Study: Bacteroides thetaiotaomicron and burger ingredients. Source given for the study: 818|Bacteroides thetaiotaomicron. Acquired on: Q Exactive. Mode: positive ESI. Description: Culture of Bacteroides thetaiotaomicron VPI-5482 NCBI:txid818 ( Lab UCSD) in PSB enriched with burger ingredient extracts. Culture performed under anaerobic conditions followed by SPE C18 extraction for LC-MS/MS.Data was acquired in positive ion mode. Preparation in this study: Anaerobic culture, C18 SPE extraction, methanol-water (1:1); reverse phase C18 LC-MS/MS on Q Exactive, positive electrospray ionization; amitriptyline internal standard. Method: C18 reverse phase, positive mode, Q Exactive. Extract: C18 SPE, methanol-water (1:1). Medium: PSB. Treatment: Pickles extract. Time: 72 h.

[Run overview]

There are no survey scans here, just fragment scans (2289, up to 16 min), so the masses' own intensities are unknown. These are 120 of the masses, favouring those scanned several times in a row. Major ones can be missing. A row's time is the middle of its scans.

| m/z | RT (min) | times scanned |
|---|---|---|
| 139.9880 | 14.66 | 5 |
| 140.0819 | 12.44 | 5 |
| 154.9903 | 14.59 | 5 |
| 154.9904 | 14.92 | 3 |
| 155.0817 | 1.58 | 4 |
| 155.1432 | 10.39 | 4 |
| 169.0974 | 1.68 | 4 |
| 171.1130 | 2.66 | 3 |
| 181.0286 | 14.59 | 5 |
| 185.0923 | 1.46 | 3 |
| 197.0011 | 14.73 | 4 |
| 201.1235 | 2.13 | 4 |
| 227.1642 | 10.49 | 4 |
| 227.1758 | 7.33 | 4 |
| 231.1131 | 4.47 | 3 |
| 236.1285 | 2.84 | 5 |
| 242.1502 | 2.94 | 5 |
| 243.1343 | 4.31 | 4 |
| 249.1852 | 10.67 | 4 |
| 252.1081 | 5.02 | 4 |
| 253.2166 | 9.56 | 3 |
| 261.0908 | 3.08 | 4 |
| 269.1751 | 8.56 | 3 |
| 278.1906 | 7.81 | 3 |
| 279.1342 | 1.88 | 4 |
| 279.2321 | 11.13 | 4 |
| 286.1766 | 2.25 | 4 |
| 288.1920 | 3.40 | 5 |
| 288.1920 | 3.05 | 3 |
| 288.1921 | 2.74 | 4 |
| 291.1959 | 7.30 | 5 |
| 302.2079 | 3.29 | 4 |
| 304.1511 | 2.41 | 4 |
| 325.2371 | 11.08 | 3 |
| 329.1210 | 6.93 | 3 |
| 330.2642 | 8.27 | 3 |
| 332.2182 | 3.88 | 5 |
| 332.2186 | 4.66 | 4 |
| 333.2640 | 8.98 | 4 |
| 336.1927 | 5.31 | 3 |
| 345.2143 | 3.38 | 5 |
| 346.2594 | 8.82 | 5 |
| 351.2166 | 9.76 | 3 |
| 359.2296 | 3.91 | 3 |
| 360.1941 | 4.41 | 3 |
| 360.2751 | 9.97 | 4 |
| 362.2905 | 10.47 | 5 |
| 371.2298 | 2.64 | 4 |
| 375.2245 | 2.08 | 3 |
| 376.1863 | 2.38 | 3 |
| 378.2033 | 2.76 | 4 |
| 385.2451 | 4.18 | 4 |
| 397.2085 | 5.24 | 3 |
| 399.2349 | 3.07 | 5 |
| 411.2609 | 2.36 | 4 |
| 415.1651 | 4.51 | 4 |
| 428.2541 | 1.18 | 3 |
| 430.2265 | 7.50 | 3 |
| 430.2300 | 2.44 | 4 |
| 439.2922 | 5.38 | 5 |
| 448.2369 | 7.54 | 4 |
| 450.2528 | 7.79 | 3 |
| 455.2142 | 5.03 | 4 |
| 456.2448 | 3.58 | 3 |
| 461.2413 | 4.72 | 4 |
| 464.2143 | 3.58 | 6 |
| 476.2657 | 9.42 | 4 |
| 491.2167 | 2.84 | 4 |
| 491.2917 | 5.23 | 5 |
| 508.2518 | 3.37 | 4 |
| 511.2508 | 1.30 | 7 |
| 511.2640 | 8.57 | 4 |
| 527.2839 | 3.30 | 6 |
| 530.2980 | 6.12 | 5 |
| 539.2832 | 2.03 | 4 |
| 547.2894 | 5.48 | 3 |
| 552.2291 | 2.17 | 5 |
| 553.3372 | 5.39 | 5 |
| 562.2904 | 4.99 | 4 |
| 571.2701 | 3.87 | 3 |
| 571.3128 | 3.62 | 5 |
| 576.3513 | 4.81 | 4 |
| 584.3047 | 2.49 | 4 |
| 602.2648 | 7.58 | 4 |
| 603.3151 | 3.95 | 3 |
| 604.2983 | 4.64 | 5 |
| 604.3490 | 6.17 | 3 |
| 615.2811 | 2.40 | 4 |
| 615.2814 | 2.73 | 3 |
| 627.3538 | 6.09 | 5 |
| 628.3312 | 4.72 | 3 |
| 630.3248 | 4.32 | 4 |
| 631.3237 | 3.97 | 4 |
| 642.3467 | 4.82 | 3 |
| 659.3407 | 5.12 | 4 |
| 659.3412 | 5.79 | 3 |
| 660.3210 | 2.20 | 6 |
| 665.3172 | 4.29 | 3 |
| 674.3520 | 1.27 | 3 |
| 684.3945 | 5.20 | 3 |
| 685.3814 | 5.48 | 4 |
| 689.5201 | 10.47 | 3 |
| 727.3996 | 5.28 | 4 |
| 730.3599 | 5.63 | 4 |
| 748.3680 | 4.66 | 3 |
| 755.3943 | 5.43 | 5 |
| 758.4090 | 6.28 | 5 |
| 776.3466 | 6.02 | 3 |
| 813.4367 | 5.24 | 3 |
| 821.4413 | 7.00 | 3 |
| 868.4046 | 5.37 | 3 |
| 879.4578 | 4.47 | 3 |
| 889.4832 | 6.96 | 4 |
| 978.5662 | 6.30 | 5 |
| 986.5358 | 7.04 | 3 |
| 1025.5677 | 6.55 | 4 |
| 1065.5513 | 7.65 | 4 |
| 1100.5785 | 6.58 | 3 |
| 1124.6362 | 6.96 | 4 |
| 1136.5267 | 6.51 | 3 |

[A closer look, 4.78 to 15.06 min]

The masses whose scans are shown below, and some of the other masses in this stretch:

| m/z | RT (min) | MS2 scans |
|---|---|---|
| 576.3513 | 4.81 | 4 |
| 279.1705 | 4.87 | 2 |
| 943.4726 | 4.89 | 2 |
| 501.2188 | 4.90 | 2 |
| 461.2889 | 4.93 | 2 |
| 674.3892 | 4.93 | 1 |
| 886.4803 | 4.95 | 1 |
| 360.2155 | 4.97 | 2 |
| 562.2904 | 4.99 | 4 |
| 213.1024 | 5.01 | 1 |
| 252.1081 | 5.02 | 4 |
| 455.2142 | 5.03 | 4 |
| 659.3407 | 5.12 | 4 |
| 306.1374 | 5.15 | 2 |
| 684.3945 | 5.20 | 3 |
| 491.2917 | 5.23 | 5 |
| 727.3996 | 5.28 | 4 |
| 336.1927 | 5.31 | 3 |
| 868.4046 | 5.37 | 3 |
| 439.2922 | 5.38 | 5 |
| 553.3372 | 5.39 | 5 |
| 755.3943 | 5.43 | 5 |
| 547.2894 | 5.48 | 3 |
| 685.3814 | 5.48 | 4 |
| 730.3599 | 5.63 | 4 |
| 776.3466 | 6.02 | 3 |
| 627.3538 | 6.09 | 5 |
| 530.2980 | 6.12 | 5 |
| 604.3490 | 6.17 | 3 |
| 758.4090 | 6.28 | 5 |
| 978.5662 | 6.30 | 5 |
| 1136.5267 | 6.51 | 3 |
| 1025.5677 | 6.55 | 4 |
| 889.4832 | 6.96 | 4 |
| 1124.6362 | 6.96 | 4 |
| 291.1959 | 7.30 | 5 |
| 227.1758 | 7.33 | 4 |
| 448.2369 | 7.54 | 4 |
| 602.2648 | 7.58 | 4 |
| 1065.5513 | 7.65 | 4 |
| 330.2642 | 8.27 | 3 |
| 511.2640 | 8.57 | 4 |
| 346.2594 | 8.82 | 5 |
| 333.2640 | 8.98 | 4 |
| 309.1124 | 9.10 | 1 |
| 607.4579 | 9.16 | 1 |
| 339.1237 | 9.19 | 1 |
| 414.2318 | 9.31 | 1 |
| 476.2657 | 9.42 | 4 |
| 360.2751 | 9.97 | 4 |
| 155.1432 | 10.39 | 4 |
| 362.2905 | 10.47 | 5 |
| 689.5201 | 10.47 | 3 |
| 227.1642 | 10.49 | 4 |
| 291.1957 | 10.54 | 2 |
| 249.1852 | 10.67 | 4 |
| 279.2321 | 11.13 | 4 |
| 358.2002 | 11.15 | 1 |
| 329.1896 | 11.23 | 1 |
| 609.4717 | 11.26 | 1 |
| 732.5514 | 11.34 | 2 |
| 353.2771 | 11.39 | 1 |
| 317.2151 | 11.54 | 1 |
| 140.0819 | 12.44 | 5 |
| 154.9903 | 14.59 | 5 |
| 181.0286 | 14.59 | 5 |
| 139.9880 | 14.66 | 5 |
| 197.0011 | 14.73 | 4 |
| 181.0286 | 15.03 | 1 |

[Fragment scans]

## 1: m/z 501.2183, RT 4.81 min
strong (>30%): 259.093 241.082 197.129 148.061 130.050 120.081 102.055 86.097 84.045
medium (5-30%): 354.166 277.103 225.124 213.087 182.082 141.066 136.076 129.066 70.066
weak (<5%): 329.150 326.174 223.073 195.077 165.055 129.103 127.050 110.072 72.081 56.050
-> C21H33N4O10+; most likely C21H32N4O10 as [M+H]+. No structure assigned. (p = 0.88).
Fragment ions: m/z 70.066 C4H8N+; m/z 72.081 C4H10N+; m/z 84.045 C4H6NO+; m/z 86.097 C5H12N+; m/z 102.055 C4H8NO2+; m/z 120.081 C8H10N+; m/z 129.066 C5H9N2O2+; m/z 130.050 C5H8NO3+; m/z 136.076 C8H10NO+; m/z 141.066 C6H9N2O2+; m/z 148.061 C5H10NO4+; m/z 182.082 C9H12NO3+; m/z 195.077 C9H11N2O3+; m/z 197.129 C10H17N2O2+; m/z 213.087 C9H13N2O4+; m/z 225.124 C11H17N2O3+; m/z 241.082 C10H13N2O5+; m/z 259.093 C10H15N2O6+; m/z 277.103 C10H17N2O7+; m/z 329.150 C18H21N2O4+; m/z 354.166 C16H24N3O6+
Candidates for C21H32N4O10 [M+H]+, with the chance of each: 0.13 CC(C)CC(NC(=O)C1CCC(=O)N1)C(=O)NC(CCC(=O)O)C(=O)NC(CCC(=O)O)C(=O)O (in silico); 0.05 CCC(C)C(NC(=O)C1CCC(=O)N1)C(=O)NC(CCC(=O)O)C(=O)NC(CCC(=O)O)C(=O)O (in silico); 0.82 something else

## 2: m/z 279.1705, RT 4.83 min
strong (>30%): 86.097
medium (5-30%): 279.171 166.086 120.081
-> Tentatively H-Leu-Phe-OH, CC(C)CC(N)C(=O)NC(Cc1ccccc1)C(=O)O or a related isomer (C15H22N2O3, [M+H]+). (p = 0.53). Class: Carboxylic acids and derivatives.
Fragment ions: m/z 86.097 C5H12N+; m/z 120.081 C8H10N+; m/z 166.086 C9H12NO2+; m/z 279.171 C15H23N2O3+ (precursor)

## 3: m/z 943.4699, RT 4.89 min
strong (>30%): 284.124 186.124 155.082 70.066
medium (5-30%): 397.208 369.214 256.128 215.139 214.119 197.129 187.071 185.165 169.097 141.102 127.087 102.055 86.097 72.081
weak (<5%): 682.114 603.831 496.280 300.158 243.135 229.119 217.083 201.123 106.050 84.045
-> C40H67N10O16+; most likely C40H66N10O16 as [M+H]+. No structure assigned. (p = 0.74).
Fragment ions: m/z 70.066 C4H8N+; m/z 72.081 C4H10N+; m/z 86.097 C5H12N+; m/z 102.055 C4H8NO2+; m/z 127.087 C6H11N2O+; m/z 141.102 C7H13N2O+; m/z 155.082 C7H11N2O2+; m/z 169.097 C8H13N2O2+; m/z 185.165 C10H21N2O+; m/z 186.124 C8H16N3O2+; m/z 187.071 C7H11N2O4+; m/z 197.129 C10H17N2O2+; m/z 214.119 C9H16N3O3+; m/z 215.139 C10H19N2O3+; m/z 256.128 C9H16N6O3+•; m/z 284.124 C12H18N3O5+; m/z 300.158 C14H18N7O+

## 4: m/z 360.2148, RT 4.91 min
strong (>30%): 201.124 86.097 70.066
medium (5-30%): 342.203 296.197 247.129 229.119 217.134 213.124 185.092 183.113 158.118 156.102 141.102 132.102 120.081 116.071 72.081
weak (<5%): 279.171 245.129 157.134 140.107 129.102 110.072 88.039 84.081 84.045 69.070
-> C16H30N3O6+; most likely C16H29N3O6 as [M+H]+. No structure assigned. (p = 0.97).
Fragment ions: m/z 70.066 C4H8N+; m/z 72.081 C4H10N+; m/z 86.097 C5H12N+; m/z 116.071 C5H10NO2+; m/z 120.081 C8H10N+; m/z 132.102 C6H14NO2+; m/z 141.102 C7H13N2O+; m/z 156.102 C8H14NO2+; m/z 158.118 C8H16NO2+; m/z 183.113 C9H15N2O2+; m/z 185.092 C8H13N2O3+; m/z 201.124 C9H17N2O3+; m/z 213.124 C10H17N2O3+; m/z 217.134 C13H17N2O+; m/z 229.119 C10H17N2O4+; m/z 245.129 C14H17N2O2+; m/z 247.129 C10H19N2O5+; m/z 296.197 C15H26N3O3+ (CH2O2 + H2O lost); m/z 342.203 C16H28N3O5+ (H2O lost)
Candidates for C16H29N3O6 [M+H]+, with the chance of each: 0.13 Ile-Asp-Ile, CCC(C)C(N)C(=O)NC(CC(=O)O)C(=O)NC(C(=O)O)C(C)CC; 0.08 Leu-Asp-Ile, CCC(C)C(NC(=O)C(CC(=O)O)NC(=O)C(N)CC(C)C)C(=O)O; 0.06 Ile-Asp-Leu, CCC(C)C(N)C(=O)NC(CC(=O)O)C(=O)NC(CC(C)C)C(=O)O; 0.06 Leu-Asp-Leu, CC(C)CC(N)C(=O)NC(CC(=O)O)C(=O)NC(CC(C)C)C(=O)O; 0.67 something else

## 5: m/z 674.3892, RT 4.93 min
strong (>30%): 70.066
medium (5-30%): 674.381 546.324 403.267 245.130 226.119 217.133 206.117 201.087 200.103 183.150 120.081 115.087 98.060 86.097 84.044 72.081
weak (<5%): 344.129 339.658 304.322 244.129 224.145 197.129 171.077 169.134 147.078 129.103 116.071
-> Tentative composition C33H52N7O8+. (p = 0.51).
Fragment ions: m/z 70.066 C4H8N+; m/z 72.081 C4H10N+; m/z 84.044 C4H6NO+; m/z 86.097 C5H12N+; m/z 98.060 C5H8NO+; m/z 115.087 C5H11N2O+; m/z 120.081 C8H10N+; m/z 129.103 C6H13N2O+; m/z 169.134 C9H17N2O+; m/z 171.077 C7H11N2O3+; m/z 183.150 C10H19N2O+; m/z 197.129 C10H17N2O2+; m/z 200.103 C8H14N3O3+; m/z 201.087 C8H13N2O4+; m/z 206.117 C12H16NO2+; m/z 217.133 C13H17N2O+; m/z 226.119 C10H16N3O3+; m/z 244.129 C10H18N3O4+; m/z 344.129 C22H18NO3+; m/z 403.267 C17H35N6O5+; m/z 546.324 C23H44N7O8+; m/z 674.381 C33H52N7O8+ (precursor)

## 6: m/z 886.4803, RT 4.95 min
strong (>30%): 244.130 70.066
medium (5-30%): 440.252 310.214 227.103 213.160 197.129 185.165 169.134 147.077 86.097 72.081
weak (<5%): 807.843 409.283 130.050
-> Low-mass fragments fit 169.134 C9H17N2O+, 147.077 C5H11N2O3+, 86.097 C5H12N+, 72.081 C4H10N+, 70.066 C4H8N+. Commonly read as 70.066 (proline immonium), though other structures fit. No confident formula. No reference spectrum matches.

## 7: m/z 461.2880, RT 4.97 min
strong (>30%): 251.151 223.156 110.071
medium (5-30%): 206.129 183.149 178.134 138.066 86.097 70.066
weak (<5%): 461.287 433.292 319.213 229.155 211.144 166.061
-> Low-mass fragments fit 138.066 C6H8N3O+, 110.071 C5H8N3+, 86.097 C5H12N+, 70.066 C4H8N+. Commonly read as 110.071 (histidine immonium), though other structures fit. Ranked ion formulas (unconfirmed): C23H37N6O4+ 0.21. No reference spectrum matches.

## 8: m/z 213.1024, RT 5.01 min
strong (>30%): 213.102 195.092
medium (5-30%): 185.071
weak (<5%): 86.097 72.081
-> C13H13N2O+; most likely C13H12N2O as [M+H]+. No structure assigned. (p = 0.98).
Fragment ions: m/z 185.071 C11H9N2O+ (C2H4 lost); m/z 195.092 C13H11N2+ (H2O lost); m/z 213.102 C13H13N2O+ (precursor)
Candidates for C13H12N2O [M+H]+, with the chance of each: 0.17 Cordysinin C, CC(O)c1nccc2c1[nH]c1ccccc12; 0.05 2-(9H-beta-Carbolin-1-yl)ethanol, OCCc1nccc2c1[nH]c1ccccc12; 0.03 1-(9H-pyrido[3,4-b]indol-3-yl)ethanol, CC(O)c1cc2c(cn1)[nH]c1ccccc12; 0.75 something else

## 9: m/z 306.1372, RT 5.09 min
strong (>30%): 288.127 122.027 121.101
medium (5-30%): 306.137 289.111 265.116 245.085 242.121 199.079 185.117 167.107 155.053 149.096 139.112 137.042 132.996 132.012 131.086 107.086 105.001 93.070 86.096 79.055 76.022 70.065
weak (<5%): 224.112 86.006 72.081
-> C13H24NO5S+; most likely C13H23NO5S as [M+H]+. No structure assigned. (p = 0.96). Class: Carboxylic acids and derivatives.
Fragment ions: m/z 70.065 C4H8N+; m/z 72.081 C4H10N+; m/z 76.022 C2H6NS+; m/z 79.055 C6H7+; m/z 86.096 C5H12N+; m/z 93.070 C7H9+; m/z 105.001 C3H5O2S+; m/z 107.086 C8H11+; m/z 121.101 C9H13+; m/z 122.027 C3H8NO2S+; m/z 131.086 C10H11+; m/z 132.012 C4H6NO2S+; m/z 132.996 C4H5O3S+; m/z 137.042 C8H9S+; m/z 139.112 C9H15O+; m/z 149.096 C10H13O+; m/z 155.053 C8H11OS+; m/z 167.107 C10H15O2+; m/z 185.117 C10H17O3+; m/z 199.079 C10H15O2S+; m/z 242.121 C12H20NO2S+ (CH2O2 + H2O lost); m/z 245.085 C11H17O4S+ (C2H7NO lost); m/z 288.127 C13H22NO4S+ (H2O lost); m/z 289.111 C13H21O5S+ (NH3 lost); m/z 306.137 C13H24NO5S+ (precursor)
Candidates for C13H23NO5S [M+H]+, with the chance of each: 0.10 NC(CSC(CC=O)CCCCCCC(=O)O)C(=O)O (in silico); 0.03 O=C(O)CCCCCCCCC(=O)NC(CS)C(=O)O (in silico); 0.87 something else

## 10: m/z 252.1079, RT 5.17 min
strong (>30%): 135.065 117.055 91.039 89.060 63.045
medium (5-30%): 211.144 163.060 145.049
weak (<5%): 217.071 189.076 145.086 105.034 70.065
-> Composition C9H18NO7+; not identified further. (p = 1.00). Class: Carboxylic acids and derivatives.
Fragment ions: m/z 63.045 C2H7O2+; m/z 89.060 C4H9O2+; m/z 91.039 C3H7O3+; m/z 117.055 C5H9O3+; m/z 135.065 C5H11O4+; m/z 145.049 C6H9O4+; m/z 145.086 C7H13O3+; m/z 163.060 C6H11O5+ (C3H7NO2 lost); m/z 189.076 C8H13O5+ (CH5NO2 lost); m/z 217.071 C9H13O6+ (H2O + NH3 lost)

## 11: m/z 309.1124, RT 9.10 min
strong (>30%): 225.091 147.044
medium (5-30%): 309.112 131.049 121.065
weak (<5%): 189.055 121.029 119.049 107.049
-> [M+H]+ of Bisdemethoxycurcumin (C19H16O4); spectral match. O=C(C=Cc1ccc(O)cc1)CC(=O)C=Cc1ccc(O)cc1 Ambiguous: 5-hydroxy-1,7-bis(4-hydroxyphenyl)hepta-1,4,6-trien-3-one (O=C(C=Cc1ccc(O)cc1)C=C(O)C=Cc1ccc(O)cc1) fits too. Belongs to Phenylpropanoids and polyketides > Diarylheptanoids.
Fragment ions: m/z 107.049 C7H7O+; m/z 119.049 C8H7O+; m/z 121.029 C7H5O2+; m/z 121.065 C8H9O+; m/z 131.049 C9H7O+; m/z 147.044 C9H7O2+; m/z 189.055 C11H9O3+; m/z 225.091 C15H13O2+ (C4H4O2 lost); m/z 309.112 C19H17O4+ (precursor)

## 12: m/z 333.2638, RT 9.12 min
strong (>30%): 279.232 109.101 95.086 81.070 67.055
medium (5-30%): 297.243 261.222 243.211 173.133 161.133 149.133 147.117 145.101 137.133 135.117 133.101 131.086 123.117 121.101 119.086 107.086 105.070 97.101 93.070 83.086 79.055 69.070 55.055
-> Level 3: related to the [M+H]+ ion of 13,14-dihydro Prostaglandin F1-alpha, CCCCCC(O)CCC1C(O)CC(O)C1CCCCCCC(=O)O, with -C2H2 (-26.0157 Da). 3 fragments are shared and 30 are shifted. Likely C18H36O5, observed as [M+H]+. Likely change: C2H2 fewer. Treat the relationship as a lead only.
Fragment ions: m/z 55.055 C4H7+; m/z 67.055 C5H7+; m/z 69.070 C5H9+; m/z 79.055 C6H7+; m/z 81.070 C6H9+; m/z 83.086 C6H11+; m/z 93.070 C7H9+; m/z 95.086 C7H11+; m/z 97.101 C7H13+; m/z 105.070 C8H9+; m/z 107.086 C8H11+; m/z 109.101 C8H13+; m/z 119.086 C9H11+; m/z 121.101 C9H13+; m/z 123.117 C9H15+; m/z 131.086 C10H11+; m/z 133.101 C10H13+; m/z 135.117 C10H15+; m/z 137.133 C10H17+; m/z 145.101 C11H13+; m/z 147.117 C11H15+; m/z 149.133 C11H17+; m/z 161.133 C12H17+; m/z 173.133 C13H17+; m/z 243.211 C18H27+; m/z 261.222 C18H29O+; m/z 279.232 C18H31O2+ (3 H2O lost); m/z 297.243 C18H33O3+ (2 H2O lost)

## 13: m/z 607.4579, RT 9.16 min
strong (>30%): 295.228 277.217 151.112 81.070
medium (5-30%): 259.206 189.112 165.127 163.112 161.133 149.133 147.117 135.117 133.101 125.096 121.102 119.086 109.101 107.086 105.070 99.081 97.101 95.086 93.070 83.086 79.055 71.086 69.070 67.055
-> Composition C36H63O7+; not identified further. Another ion of the same compound would help confirm this. (p = 0.93).
Fragment ions: m/z 67.055 C5H7+; m/z 69.070 C5H9+; m/z 71.086 C5H11+; m/z 79.055 C6H7+; m/z 81.070 C6H9+; m/z 83.086 C6H11+; m/z 93.070 C7H9+; m/z 95.086 C7H11+; m/z 97.101 C7H13+; m/z 99.081 C6H11O+; m/z 105.070 C8H9+; m/z 107.086 C8H11+; m/z 109.101 C8H13+; m/z 119.086 C9H11+; m/z 121.102 C9H13+; m/z 125.096 C8H13O+; m/z 133.101 C10H13+; m/z 135.117 C10H15+; m/z 147.117 C11H15+; m/z 149.133 C11H17+; m/z 151.112 C10H15O+; m/z 161.133 C12H17+; m/z 163.112 C11H15O+; m/z 165.127 C11H17O+; m/z 189.112 C9H17O4+; m/z 259.206 C18H27O+; m/z 277.217 C18H29O2+; m/z 295.228 C18H31O3+

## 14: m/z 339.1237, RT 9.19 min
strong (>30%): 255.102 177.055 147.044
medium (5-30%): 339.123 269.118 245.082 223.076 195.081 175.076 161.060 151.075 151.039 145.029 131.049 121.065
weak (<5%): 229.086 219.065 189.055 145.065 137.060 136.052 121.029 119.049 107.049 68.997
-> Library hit: Demethoxycurcumin; C20H18O5; [M+H]+; COc1cc(C=CC(=O)CC(=O)C=Cc2ccc(O)cc2)ccc1O. Belongs to Diarylheptanoids.
Fragment ions: m/z 68.997 C3HO2+; m/z 107.049 C7H7O+; m/z 119.049 C8H7O+; m/z 121.029 C7H5O2+; m/z 121.065 C8H9O+; m/z 131.049 C9H7O+; m/z 137.060 C8H9O2+; m/z 145.029 C9H5O2+; m/z 145.065 C10H9O+; m/z 147.044 C9H7O2+ coumaroyl acylium; m/z 151.039 C8H7O3+; m/z 151.075 C9H11O2+; m/z 161.060 C10H9O2+; m/z 175.076 C11H11O2+; m/z 177.055 C10H9O3+ feruloyl acylium; m/z 189.055 C11H9O3+; m/z 195.081 C14H11O+; m/z 219.065 C12H11O4+; m/z 223.076 C15H11O2+; m/z 229.086 C14H13O3+; m/z 255.102 C16H15O3+ (C4H4O2 lost); m/z 269.118 C17H17O3+ (C3H2O2 lost); m/z 339.123 C20H19O5+ (precursor)

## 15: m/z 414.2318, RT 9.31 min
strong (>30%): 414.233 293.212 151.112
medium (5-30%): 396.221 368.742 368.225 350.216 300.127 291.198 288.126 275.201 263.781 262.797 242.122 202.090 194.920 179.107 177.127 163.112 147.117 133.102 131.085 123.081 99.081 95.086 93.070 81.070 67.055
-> C21H36NO5S+; most likely C21H35NO5S as [M+H]+. No structure assigned. (p = 0.73).
Fragment ions: m/z 67.055 C5H7+; m/z 81.070 C6H9+; m/z 93.070 C7H9+; m/z 95.086 C7H11+; m/z 99.081 C6H11O+; m/z 123.081 C8H11O+; m/z 131.085 C10H11+; m/z 147.117 C11H15+; m/z 151.112 C10H15O+; m/z 163.112 C11H15O+; m/z 177.127 C12H17O+; m/z 179.107 C11H15O2+; m/z 202.090 C9H16NO2S+; m/z 242.122 C12H20NO2S+; m/z 275.201 C18H27O2+; m/z 288.126 C13H22NO4S+; m/z 291.198 C15H31O3S+; m/z 293.212 C18H29O3+; m/z 300.127 C14H22NO4S+; m/z 350.216 C20H32NO2S+ (CH2O2 + H2O lost); m/z 368.225 C20H34NO3S+ (CH2O2 lost); m/z 396.221 C21H34NO4S+ (H2O lost); m/z 414.233 C21H36NO5S+ (precursor)

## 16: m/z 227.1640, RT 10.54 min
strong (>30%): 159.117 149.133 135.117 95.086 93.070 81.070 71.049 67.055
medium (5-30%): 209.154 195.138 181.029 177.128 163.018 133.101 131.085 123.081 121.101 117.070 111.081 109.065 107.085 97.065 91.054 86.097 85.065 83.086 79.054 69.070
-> Neutral losses: H2O to 209.154, CH4O to 195.138. Low-mass fragments fit 149.133 C11H17+, 135.117 C10H15+, 123.081 C8H11O+, 121.101 C9H13+, 111.081 C7H11O+, 109.065 C7H9O+, 107.085 C8H11+, 97.065 C6H9O+, 95.086 C7H11+, 93.070 C7H9+, 85.065 C5H9O+, 83.086 C6H11+, 81.070 C6H9+, 79.054 C6H7+, 71.049 C4H7O+, 69.070 C5H9+, 67.055 C5H7+. No confident formula. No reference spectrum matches.

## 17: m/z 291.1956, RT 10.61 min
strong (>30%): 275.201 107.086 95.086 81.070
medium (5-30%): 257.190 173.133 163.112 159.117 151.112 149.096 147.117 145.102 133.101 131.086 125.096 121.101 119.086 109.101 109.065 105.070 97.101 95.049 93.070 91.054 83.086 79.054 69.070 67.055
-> Composition C18H27O3+; not identified further. Possibly formed in the source. (p = 1.00).
Fragment ions: m/z 67.055 C5H7+; m/z 69.070 C5H9+; m/z 79.054 C6H7+; m/z 81.070 C6H9+; m/z 83.086 C6H11+; m/z 91.054 C7H7+; m/z 93.070 C7H9+; m/z 95.049 C6H7O+; m/z 95.086 C7H11+; m/z 97.101 C7H13+; m/z 105.070 C8H9+; m/z 107.086 C8H11+; m/z 109.065 C7H9O+; m/z 109.101 C8H13+; m/z 119.086 C9H11+; m/z 121.101 C9H13+; m/z 125.096 C8H13O+; m/z 131.086 C10H11+; m/z 133.101 C10H13+; m/z 145.102 C11H13+; m/z 147.117 C11H15+; m/z 149.096 C10H13O+; m/z 151.112 C10H15O+; m/z 159.117 C12H15+; m/z 163.112 C11H15O+; m/z 173.133 C13H17+

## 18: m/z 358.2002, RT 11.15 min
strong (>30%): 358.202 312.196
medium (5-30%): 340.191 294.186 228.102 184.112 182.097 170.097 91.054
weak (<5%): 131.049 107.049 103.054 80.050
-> Tentative composition C21H28NO4+. (p = 0.89).
Fragment ions: m/z 91.054 C7H7+; m/z 170.097 C12H12N+; m/z 182.097 C13H12N+; m/z 184.112 C13H14N+; m/z 228.102 C14H14NO2+; m/z 294.186 C20H24NO+ (CH2O2 + H2O lost); m/z 312.196 C20H26NO2+ (CH2O2 lost); m/z 340.191 C21H26NO3+ (H2O lost); m/z 358.202 C21H28NO4+ (precursor)

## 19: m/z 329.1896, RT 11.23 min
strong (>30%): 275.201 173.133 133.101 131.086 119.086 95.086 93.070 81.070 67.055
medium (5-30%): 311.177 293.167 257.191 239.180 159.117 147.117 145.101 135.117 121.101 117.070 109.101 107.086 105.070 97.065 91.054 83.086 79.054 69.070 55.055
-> Neutral losses: 2 H2O to 293.167. Low-mass fragments fit 173.133 C13H17+, 159.117 C12H15+, 147.117 C11H15+, 145.101 C11H13+, 135.117 C10H15+, 133.101 C10H13+, 131.086 C10H11+, 121.101 C9H13+, 119.086 C9H11+, 117.070 C9H9+, 109.101 C8H13+, 107.086 C8H11+, 105.070 C8H9+, 97.065 C6H9O+, 95.086 C7H11+, 93.070 C7H9+, 91.054 C7H7+, 83.086 C6H11+, 81.070 C6H9+, 79.054 C6H7+, 69.070 C5H9+, 67.055 C5H7+, 55.055 C4H7+. Commonly read as 91.054 (benzyl or tropylium), though other structures fit. No confident formula. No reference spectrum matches.

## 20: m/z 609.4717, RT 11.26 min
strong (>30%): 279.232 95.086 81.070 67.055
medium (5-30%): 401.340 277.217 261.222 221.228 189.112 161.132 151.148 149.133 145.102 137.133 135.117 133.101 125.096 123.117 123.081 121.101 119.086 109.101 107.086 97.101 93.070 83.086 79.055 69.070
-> Ranked ion formulas (unconfirmed): C36H65O7+ 0.51. Top candidate: [M+H]+ of C36H64O7. Assuming C36H65O7+: peaks explained: 401.340 C27H45O2+, 279.232 C18H31O2+, 277.217 C18H29O2+, 261.222 C18H29O+, 189.112 C9H17O4+, 161.132 C12H17+, 151.148 C11H19+, 149.133 C11H17+, 145.102 C11H13+, 137.133 C10H17+, 135.117 C10H15+, 133.101 C10H13+, 125.096 C8H13O+, 123.117 C9H15+, 123.081 C8H11O+, 121.101 C9H13+, 119.086 C9H11+, 109.101 C8H13+, 107.086 C8H11+, 97.101 C7H13+, 95.086 C7H11+, 93.070 C7H9+, 83.086 C6H11+, 81.070 C6H9+, 79.055 C6H7+, 69.070 C5H9+, 67.055 C5H7+. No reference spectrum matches.

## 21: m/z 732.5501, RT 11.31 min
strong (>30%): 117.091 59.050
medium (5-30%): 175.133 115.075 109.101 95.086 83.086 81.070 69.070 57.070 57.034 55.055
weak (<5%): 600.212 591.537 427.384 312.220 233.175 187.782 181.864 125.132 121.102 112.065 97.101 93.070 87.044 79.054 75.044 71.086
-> [M+NH4]+ of C36H74O13, probably PPG (12), CC(O)COC(C)COC(C)COC(C)COC(C)COC(C)COC(C)COC(C)COC(C)COC(C)COC(C)COC(C)CO. (p = 0.90). Class: Organooxygen compounds.
Fragment ions: m/z 55.055 C4H7+; m/z 57.034 C3H5O+; m/z 57.070 C4H9+; m/z 59.050 C3H7O+; m/z 69.070 C5H9+; m/z 71.086 C5H11+; m/z 81.070 C6H9+; m/z 83.086 C6H11+; m/z 95.086 C7H11+; m/z 109.101 C8H13+; m/z 115.075 C6H11O2+; m/z 117.091 C6H13O2+; m/z 175.133 C9H19O3+
Candidates for C36H74O13 [M+NH4]+, with the chance of each: 0.90 PPG (12), CC(O)COC(C)COC(C)COC(C)COC(C)COC(C)COC(C)COC(C)COC(C)COC(C)COC(C)COC(C)CO; 0.10 something else

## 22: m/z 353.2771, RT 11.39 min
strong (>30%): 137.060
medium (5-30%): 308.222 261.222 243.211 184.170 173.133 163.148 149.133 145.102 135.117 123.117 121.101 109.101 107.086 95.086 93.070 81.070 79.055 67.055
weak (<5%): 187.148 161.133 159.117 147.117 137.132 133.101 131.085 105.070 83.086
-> Low-mass fragments fit 149.133 C11H17+, 145.102 C11H13+, 135.117 C10H15+, 123.117 C9H15+, 121.101 C9H13+, 109.101 C8H13+, 107.086 C8H11+, 95.086 C7H11+, 93.070 C7H9+, 81.070 C6H9+, 79.055 C6H7+, 67.055 C5H7+. No confident formula. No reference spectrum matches.

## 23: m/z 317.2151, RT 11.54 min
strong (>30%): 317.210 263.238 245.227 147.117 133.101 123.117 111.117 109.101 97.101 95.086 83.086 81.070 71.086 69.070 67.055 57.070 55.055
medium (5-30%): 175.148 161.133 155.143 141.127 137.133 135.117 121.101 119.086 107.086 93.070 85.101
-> Ranked ion formulas (unconfirmed): C17H33O3S+ 0.79. Assuming C17H33O3S+: assigned ions: 161.133 C12H17+, 155.143 C10H19O+, 147.117 C11H15+, 141.127 C9H17O+, 137.133 C10H17+, 135.117 C10H15+, 133.101 C10H13+, 123.117 C9H15+, 121.101 C9H13+, 119.086 C9H11+, 111.117 C8H15+, 109.101 C8H13+, 107.086 C8H11+, 97.101 C7H13+, 95.086 C7H11+, 93.070 C7H9+, 85.101 C6H13+, 83.086 C6H11+, 81.070 C6H9+, 71.086 C5H11+, 69.070 C5H9+, 67.055 C5H7+, 57.070 C4H9+, 55.055 C4H7+. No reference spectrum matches.

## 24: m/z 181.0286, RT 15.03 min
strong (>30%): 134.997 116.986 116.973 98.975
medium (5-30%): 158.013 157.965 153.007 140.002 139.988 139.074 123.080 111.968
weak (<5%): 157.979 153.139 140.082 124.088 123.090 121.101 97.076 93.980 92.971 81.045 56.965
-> Likely inorganic or metal-containing ion. (p = 0.80)

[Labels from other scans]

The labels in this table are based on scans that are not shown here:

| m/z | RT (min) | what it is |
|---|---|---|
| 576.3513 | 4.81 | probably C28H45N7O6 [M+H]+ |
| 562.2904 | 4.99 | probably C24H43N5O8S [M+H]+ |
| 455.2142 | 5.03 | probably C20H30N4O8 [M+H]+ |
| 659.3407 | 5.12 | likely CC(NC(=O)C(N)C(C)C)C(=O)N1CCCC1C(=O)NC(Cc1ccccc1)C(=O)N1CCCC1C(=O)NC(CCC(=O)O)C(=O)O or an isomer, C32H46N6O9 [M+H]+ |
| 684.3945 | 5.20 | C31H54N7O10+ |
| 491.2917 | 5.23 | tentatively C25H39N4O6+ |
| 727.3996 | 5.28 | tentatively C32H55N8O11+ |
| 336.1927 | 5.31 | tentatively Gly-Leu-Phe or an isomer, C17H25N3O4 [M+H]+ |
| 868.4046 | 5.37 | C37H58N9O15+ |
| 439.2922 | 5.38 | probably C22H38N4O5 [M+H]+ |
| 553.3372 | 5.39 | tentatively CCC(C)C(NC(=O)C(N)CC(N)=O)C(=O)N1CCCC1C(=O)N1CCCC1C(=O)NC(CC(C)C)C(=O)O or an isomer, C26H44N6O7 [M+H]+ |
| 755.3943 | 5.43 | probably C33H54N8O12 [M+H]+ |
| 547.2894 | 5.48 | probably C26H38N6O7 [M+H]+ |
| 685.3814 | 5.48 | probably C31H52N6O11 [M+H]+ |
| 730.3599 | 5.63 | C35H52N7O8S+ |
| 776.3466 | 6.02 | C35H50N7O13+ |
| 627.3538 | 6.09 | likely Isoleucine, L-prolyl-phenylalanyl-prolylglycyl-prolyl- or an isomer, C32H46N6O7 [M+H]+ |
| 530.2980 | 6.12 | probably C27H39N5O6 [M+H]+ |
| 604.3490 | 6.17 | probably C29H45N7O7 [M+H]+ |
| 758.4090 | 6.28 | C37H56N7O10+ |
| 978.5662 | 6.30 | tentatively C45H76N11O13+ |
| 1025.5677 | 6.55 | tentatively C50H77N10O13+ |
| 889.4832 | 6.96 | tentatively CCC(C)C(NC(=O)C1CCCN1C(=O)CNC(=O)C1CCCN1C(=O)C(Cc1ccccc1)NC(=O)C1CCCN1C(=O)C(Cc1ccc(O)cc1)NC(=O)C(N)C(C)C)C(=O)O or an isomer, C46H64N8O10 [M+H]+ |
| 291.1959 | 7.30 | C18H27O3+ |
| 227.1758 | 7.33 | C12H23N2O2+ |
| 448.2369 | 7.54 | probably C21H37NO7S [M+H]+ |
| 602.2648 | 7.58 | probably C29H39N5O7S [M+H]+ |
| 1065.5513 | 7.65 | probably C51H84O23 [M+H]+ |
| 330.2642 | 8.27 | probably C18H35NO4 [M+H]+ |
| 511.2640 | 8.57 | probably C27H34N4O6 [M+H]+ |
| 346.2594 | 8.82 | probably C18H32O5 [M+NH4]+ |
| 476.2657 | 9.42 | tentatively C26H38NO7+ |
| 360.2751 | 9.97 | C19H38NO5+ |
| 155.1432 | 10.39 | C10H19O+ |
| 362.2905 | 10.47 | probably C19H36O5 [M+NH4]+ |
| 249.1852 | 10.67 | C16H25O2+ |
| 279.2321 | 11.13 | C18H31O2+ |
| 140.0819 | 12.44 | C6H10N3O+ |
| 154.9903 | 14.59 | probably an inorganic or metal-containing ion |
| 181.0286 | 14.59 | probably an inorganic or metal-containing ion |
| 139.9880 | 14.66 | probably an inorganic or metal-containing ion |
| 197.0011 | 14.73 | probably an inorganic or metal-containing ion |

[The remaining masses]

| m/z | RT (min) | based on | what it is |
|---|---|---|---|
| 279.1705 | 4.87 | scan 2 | tentatively H-Leu-Phe-OH or an isomer, C15H22N2O3 [M+H]+ |
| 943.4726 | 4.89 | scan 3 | probably C40H66N10O16 [M+H]+ |
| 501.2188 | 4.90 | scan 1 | probably C21H32N4O10 [M+H]+ |
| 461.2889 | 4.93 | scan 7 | no label |
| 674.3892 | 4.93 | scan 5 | tentatively C33H52N7O8+ |
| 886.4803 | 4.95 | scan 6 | no label |
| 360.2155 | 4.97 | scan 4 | probably C16H29N3O6 [M+H]+ |
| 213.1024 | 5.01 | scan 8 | probably C13H12N2O [M+H]+ |
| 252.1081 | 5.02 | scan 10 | C9H18NO7+ |
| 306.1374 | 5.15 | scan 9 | probably C13H23NO5S [M+H]+ |
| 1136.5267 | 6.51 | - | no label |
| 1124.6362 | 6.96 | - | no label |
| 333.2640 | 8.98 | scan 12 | probably C18H36O5 [M+H]+ |
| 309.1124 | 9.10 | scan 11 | putatively Bisdemethoxycurcumin or an isomer, C19H16O4 [M+H]+ |
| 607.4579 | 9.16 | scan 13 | probably C36H63O7+ |
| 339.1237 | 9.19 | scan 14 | putatively Demethoxycurcumin, C20H18O5 [M+H]+ |
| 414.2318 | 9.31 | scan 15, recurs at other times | probably C21H35NO5S [M+H]+ (perhaps background, or a peak's tail) |
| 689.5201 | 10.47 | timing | probably [2M+H]+ of the molecule that gives 362.2905 (C19H36O5) |
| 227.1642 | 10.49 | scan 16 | no label |
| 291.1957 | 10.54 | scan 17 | C18H27O3+ |
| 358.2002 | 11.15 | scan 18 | tentatively C21H28NO4+ |
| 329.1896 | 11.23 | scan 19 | no label |
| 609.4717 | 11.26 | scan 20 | no label |
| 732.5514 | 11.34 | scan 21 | likely PPG (12), C36H74O13 [M+NH4]+, usually a lab contaminant |
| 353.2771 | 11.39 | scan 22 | no label |
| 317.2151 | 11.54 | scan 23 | no label |
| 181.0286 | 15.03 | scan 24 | probably an inorganic or metal-containing ion |

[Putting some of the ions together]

- At 10.47 min, 2 masses probably come from one molecule, C19H36O5: 362.2905 [M+NH4]+ and 689.5201 [2M+H]+.